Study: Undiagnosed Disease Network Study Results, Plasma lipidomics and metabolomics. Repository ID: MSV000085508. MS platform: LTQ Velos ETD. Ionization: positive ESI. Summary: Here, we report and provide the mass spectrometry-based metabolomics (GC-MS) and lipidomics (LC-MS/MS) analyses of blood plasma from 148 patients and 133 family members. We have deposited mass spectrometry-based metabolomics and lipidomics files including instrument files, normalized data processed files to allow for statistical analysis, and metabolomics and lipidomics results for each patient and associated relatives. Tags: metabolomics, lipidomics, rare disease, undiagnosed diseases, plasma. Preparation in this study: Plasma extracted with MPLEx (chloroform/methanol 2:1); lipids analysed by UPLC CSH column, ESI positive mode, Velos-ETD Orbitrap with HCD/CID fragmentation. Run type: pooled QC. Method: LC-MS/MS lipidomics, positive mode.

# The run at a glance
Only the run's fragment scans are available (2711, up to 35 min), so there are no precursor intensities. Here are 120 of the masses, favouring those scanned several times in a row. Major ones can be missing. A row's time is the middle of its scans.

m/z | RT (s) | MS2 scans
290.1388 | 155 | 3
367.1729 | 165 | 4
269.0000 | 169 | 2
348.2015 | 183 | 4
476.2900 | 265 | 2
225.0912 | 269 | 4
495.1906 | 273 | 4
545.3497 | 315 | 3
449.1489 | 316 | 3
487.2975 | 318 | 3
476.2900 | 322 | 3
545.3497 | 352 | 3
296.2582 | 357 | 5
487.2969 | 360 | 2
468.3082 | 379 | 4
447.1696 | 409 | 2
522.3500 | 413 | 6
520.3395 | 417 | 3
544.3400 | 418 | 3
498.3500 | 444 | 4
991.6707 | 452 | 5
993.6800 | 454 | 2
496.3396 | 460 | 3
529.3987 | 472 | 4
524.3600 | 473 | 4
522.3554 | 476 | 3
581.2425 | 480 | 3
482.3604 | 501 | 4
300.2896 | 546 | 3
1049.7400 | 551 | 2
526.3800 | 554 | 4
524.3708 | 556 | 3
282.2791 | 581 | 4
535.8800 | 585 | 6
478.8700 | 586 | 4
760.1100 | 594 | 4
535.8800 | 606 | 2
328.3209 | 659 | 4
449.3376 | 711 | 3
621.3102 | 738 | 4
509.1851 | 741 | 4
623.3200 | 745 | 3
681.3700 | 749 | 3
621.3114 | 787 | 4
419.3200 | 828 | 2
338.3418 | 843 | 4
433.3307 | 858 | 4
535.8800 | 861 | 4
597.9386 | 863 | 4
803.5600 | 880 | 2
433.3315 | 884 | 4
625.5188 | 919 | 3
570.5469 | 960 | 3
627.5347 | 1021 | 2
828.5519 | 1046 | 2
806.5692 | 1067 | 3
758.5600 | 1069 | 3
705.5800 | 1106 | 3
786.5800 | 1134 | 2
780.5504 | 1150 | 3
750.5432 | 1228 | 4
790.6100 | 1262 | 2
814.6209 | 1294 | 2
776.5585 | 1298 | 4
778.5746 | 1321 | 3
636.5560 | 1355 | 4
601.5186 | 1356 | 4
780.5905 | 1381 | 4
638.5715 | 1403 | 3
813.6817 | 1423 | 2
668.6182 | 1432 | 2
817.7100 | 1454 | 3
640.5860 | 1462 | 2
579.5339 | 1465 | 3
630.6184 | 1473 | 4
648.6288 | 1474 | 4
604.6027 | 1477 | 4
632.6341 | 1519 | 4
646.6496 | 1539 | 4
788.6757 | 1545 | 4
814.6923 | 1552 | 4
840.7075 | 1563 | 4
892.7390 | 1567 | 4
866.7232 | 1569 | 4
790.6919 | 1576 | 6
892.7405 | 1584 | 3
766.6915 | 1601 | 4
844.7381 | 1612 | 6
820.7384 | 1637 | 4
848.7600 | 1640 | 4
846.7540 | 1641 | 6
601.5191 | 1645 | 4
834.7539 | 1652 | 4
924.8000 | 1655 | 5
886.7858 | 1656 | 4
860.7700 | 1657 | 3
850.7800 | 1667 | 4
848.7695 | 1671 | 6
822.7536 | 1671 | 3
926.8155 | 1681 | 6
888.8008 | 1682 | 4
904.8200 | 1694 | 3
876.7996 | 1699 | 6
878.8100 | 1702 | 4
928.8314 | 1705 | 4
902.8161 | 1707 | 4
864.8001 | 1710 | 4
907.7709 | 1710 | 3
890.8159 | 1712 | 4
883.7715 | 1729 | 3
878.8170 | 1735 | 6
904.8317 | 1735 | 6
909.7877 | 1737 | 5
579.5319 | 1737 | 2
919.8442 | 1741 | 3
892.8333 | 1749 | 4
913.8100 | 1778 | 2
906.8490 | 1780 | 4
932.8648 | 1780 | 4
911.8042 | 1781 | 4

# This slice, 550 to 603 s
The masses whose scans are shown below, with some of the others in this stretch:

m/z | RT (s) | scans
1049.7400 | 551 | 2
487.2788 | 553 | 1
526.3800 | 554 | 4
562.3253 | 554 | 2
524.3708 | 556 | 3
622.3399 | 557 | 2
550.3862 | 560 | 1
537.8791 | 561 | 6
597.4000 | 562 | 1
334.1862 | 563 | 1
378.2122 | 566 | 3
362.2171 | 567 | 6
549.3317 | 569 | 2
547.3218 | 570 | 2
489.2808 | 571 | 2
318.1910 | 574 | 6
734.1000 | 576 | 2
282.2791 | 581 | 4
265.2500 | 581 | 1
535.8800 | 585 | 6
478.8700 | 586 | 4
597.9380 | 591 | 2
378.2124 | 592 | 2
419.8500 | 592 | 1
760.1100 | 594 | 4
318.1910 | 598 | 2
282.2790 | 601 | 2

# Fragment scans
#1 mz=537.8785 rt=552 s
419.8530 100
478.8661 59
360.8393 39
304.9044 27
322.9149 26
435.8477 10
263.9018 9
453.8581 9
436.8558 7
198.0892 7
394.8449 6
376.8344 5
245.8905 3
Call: Reads as inorganic or metal-containing ion. (p = 0.80)

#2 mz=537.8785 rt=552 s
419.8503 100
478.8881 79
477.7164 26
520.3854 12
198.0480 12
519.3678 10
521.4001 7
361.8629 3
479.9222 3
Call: Reads as inorganic or metal-containing ion. A better scan would help confirm this. (p = 0.78)

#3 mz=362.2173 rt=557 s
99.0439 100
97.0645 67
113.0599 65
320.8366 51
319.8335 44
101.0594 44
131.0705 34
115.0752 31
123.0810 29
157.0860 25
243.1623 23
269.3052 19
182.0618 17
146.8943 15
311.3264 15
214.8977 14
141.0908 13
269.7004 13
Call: Ion formula C17H32NO7+; adduct and structure open. A better scan would help confirm this. (p = 0.95).
Peak assignments:
  243.1623: C16H21NO+•
  157.0860: C8H13O3+
  141.0908: C8H13O2+
  131.0705: C6H11O3+
  123.0810: C8H11O+
  115.0752: C6H11O2+
  113.0599: C6H9O2+
  101.0594: C5H9O2+
  99.0439: C5H7O2+
  97.0645: C6H9O+

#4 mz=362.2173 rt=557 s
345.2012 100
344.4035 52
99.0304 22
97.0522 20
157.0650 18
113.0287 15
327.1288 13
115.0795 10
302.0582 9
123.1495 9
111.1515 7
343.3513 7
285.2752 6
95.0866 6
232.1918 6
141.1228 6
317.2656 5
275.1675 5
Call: Ion formula C17H32NO7+; adduct and structure open. A better scan would help confirm this.

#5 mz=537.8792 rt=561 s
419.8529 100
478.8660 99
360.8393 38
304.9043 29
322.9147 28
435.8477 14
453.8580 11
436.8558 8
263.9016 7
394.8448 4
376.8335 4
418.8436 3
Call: Reads as inorganic or metal-containing ion. (p = 0.80)

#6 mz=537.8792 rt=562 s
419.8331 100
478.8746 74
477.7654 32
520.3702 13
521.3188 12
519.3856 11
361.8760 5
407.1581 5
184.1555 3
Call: Reads as inorganic or metal-containing ion. (p = 0.80)

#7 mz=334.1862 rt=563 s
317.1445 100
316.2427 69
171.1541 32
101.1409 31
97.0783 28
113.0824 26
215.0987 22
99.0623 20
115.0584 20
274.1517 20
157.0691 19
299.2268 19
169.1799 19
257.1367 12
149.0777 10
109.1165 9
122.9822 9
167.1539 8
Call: By mass alone: 167.1539 C10H19N2+, 113.0824 C4H9N4+.

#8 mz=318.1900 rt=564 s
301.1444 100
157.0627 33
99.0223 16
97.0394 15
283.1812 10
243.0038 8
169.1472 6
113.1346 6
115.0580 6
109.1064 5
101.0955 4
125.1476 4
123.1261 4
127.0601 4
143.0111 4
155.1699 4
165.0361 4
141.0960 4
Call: Ion formula C15H28NO6+; adduct and structure open. A better scan would help confirm this. Much of the strong signal is not assigned to this ion.

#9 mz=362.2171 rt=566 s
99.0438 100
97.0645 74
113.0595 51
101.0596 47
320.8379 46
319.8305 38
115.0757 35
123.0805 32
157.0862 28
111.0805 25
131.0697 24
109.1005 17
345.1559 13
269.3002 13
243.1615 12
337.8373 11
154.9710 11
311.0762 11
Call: Likely formula C17H28O7 ([M+NH4]+, ion C17H32NO7+). (p = 0.77).
Peak assignments:
  243.1615: C16H21NO+•
  157.0862: C8H13O3+
  131.0697: C6H11O3+
  123.0805: C8H11O+
  115.0757: C6H11O2+
  113.0595: C6H9O2+
  111.0805: C7H11O+
  109.1005: C8H13+
  101.0596: C5H9O2+
  99.0438: C5H7O2+
  97.0645: C6H9O+

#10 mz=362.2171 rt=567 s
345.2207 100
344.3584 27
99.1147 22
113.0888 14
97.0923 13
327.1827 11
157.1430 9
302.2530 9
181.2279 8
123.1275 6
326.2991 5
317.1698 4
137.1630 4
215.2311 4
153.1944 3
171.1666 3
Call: Ion formula C17H32NO7+; adduct and structure open. A better scan would help confirm this.

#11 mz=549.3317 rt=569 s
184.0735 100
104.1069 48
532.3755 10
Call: By mass alone: 104.1069 C5H14NO+. Possible markers: 104.1069 (choline). Tentative formulas, best first: C33H45N2O5+ 0.49.

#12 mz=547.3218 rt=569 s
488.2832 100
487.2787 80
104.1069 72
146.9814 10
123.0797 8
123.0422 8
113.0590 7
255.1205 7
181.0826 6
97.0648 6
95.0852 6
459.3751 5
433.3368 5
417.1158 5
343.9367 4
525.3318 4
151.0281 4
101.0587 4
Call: By mass alone: 104.1069 C5H14NO+, 97.0648 C6H9O+, 95.0852 C7H11+. Possible markers: 104.1069 (choline).

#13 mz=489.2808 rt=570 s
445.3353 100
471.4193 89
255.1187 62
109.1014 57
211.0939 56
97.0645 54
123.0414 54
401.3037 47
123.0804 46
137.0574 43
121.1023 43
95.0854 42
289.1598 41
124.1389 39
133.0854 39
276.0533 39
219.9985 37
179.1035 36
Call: Best ion formula, uncertain: C26H42NaO7+. A better scan would help confirm this. (p = 0.59).
Peak assignments:
  219.9985: C8H5NaO6+•
  211.0939: C9H16NaO4+
  179.1035: C9H16NaO2+
  137.0574: C6H10NaO2+
  123.0804: C8H11O+
  123.0414: C5H8NaO2+
  109.1014: C8H13+
  97.0645: C6H9O+
  95.0854: C7H11+

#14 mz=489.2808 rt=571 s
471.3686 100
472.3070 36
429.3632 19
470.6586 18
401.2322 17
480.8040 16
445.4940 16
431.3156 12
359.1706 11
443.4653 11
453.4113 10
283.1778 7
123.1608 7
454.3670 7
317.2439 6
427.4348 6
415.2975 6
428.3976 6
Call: Best ion formula, uncertain: C26H42NaO7+. A better scan would help confirm this.

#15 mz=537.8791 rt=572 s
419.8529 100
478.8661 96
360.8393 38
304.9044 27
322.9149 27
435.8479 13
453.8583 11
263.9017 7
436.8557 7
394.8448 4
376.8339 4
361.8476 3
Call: Reads as inorganic or metal-containing ion. (p = 0.80)

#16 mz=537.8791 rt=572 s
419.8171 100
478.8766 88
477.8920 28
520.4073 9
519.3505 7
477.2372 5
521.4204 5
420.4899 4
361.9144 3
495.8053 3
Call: Reads as inorganic or metal-containing ion. (p = 0.80)

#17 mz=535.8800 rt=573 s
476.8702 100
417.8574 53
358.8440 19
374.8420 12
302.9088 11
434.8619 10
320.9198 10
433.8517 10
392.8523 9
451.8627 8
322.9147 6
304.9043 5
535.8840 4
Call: Reads as inorganic or metal-containing ion. (p = 0.80)

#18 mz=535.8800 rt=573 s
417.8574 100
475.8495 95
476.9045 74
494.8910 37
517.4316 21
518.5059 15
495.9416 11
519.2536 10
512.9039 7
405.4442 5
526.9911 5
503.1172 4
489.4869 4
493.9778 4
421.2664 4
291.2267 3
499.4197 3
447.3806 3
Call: Reads as inorganic or metal-containing ion. A better scan would help confirm this. (p = 0.78)

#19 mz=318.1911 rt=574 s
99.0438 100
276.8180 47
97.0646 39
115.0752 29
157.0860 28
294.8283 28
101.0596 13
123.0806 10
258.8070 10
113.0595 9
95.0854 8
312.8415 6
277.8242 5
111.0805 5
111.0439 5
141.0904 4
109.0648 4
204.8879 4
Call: Likely formula C15H24O6 ([M+NH4]+, ion C15H28NO6+). (p = 0.89).
Peak assignments:
  157.0860: C8H13O3+
  141.0904: C8H13O2+
  123.0806: C8H11O+
  115.0752: C6H11O2+
  113.0595: C6H9O2+
  111.0805: C7H11O+
  111.0439: C6H7O2+
  109.0648: C7H9O+
  101.0596: C5H9O2+
  99.0438: C5H7O2+
  97.0646: C6H9O+
  95.0854: C7H11+

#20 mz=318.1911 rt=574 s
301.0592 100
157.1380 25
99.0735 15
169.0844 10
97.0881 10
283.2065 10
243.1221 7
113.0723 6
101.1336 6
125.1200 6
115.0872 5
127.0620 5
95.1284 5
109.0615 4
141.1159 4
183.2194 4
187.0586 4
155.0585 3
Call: Ion formula C15H28NO6+; adduct and structure open. A better scan would help confirm this. Much of the strong signal is not assigned to this ion.

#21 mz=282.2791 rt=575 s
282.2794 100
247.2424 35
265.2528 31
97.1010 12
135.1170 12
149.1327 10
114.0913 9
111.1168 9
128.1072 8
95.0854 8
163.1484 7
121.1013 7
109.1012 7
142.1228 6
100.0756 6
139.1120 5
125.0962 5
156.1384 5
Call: Tentatively the lipid FA 18:1 amide (C18H35NO, [M+H]+). (p = 0.50).
Peak assignments:
  282.2794: C18H36NO+ (precursor)
  265.2528: C18H33O+ (NH3 lost)
  247.2424: C18H31+ (H2O + NH3 lost)
  156.1384: C9H18NO+
  149.1327: C11H17+
  142.1228: C8H16NO+
  139.1120: C9H15O+
  135.1170: C10H15+
  128.1072: C7H14NO+
  125.0962: C8H13O+
  121.1013: C9H13+
  114.0913: C6H12NO+
  111.1168: C8H15+
  109.1012: C8H13+
  100.0756: C5H10NO+
  97.1010: C7H13+
  95.0854: C7H11+

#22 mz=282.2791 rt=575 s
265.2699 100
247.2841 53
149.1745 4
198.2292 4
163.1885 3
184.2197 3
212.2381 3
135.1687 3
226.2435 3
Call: Best ion formula, uncertain: C18H36NO+. A better scan would help confirm this. Much of the strong signal is not assigned to this ion.

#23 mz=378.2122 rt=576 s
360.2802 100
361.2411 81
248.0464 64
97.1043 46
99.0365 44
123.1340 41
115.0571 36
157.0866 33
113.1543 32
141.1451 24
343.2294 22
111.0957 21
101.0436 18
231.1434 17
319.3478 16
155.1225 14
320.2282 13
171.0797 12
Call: By mass alone: 157.0866 C8H13O3+.

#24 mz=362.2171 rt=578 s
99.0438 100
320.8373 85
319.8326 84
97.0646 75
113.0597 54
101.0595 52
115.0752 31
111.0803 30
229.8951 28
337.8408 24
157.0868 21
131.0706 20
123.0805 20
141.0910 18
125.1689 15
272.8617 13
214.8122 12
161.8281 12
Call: Likely formula C17H28O7 ([M+NH4]+, ion C17H32NO7+). A better scan would help confirm this. (p = 0.75).
Peak assignments:
  157.0868: C8H13O3+
  141.0910: C8H13O2+
  131.0706: C6H11O3+
  123.0805: C8H11O+
  115.0752: C6H11O2+
  113.0597: C6H9O2+
  111.0803: C7H11O+
  101.0595: C5H9O2+
  99.0438: C5H7O2+
  97.0646: C6H9O+

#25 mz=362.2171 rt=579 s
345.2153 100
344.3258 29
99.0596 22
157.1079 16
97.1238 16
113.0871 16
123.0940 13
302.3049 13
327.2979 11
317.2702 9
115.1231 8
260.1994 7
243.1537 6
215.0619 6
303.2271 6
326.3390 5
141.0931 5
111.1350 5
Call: Ion formula C17H32NO7+; adduct and structure open. A better scan would help confirm this.

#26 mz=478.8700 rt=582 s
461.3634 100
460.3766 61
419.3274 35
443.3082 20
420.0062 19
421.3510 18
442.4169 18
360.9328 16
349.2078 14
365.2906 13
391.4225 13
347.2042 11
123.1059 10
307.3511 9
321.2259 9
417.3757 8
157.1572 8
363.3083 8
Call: Reads as inorganic or metal-containing ion. A better scan would help confirm this. (p = 0.78)

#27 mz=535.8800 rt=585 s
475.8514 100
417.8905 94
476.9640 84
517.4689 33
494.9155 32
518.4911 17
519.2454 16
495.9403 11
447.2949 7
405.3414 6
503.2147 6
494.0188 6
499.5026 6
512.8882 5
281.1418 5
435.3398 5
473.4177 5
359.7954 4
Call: Reads as inorganic or metal-containing ion. A better scan would help confirm this. (p = 0.78)

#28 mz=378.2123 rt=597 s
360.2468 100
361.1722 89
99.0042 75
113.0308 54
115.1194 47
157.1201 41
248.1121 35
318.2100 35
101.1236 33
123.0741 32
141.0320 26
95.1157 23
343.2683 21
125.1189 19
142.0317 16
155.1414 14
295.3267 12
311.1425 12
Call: Best ion formula, uncertain: C17H32NO8+. A better scan would help confirm this.

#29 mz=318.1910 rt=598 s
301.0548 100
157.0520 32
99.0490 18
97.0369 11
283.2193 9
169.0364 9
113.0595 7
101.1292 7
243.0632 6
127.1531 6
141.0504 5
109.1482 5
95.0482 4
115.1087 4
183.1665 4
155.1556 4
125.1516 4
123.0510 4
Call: Ion formula C15H28NO6+; adduct and structure open. A better scan would help confirm this. Much of the strong signal is not assigned to this ion.

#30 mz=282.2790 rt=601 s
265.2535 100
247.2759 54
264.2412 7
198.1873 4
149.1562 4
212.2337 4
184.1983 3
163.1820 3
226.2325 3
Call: Ion formula C18H36NO+; adduct and structure open. A better scan would help confirm this. (p = 0.98).
Peak assignments:
  265.2535: C18H33O+ (NH3 lost)

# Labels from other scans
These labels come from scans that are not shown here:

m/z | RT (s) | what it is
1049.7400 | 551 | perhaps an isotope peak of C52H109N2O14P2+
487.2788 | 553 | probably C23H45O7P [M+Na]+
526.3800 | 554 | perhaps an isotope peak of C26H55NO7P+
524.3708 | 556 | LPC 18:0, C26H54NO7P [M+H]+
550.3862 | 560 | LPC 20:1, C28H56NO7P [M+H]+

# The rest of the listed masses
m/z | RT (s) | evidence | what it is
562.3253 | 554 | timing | probably [M+K]+ of the molecule that gives 524.3708 (LPC 18:0)
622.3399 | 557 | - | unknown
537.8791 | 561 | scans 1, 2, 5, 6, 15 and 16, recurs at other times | probably an inorganic or metal-containing ion (perhaps background, or a peak's tail)
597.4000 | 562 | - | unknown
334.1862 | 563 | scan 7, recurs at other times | unknown (perhaps background, or a peak's tail)
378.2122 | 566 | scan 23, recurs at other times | unknown (perhaps background, or a peak's tail)
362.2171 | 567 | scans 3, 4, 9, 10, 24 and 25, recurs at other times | probably C17H28O7 [M+NH4]+ (perhaps background, or a peak's tail)
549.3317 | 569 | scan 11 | unknown
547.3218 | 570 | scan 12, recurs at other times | unknown (perhaps background, or a peak's tail)
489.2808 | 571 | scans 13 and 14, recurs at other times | tentatively C26H42NaO7+ (perhaps background, or a peak's tail)
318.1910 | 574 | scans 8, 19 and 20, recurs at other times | probably C15H24O6 [M+NH4]+ (perhaps background, or a peak's tail)
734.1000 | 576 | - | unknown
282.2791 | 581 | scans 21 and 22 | tentatively FA 18:1 amide, C18H35NO [M+H]+, usually a lab contaminant
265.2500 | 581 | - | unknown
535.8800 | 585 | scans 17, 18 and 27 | probably an inorganic or metal-containing ion
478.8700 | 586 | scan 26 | probably an inorganic or metal-containing ion
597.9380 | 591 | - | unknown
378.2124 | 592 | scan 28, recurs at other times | tentatively C17H32NO8+ (perhaps background, or a peak's tail)
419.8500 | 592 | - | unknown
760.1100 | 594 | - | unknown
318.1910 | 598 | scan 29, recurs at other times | probably C15H28NO6+ (the spectrum may be mixed) (perhaps background, or a peak's tail)
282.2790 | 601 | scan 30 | probably C18H36NO+

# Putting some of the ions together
- At 556 s, 2 masses probably come from one molecule, LPC 18:0 (C26H54NO7P): 524.3708 [M+H]+ and 562.3253 [M+K]+.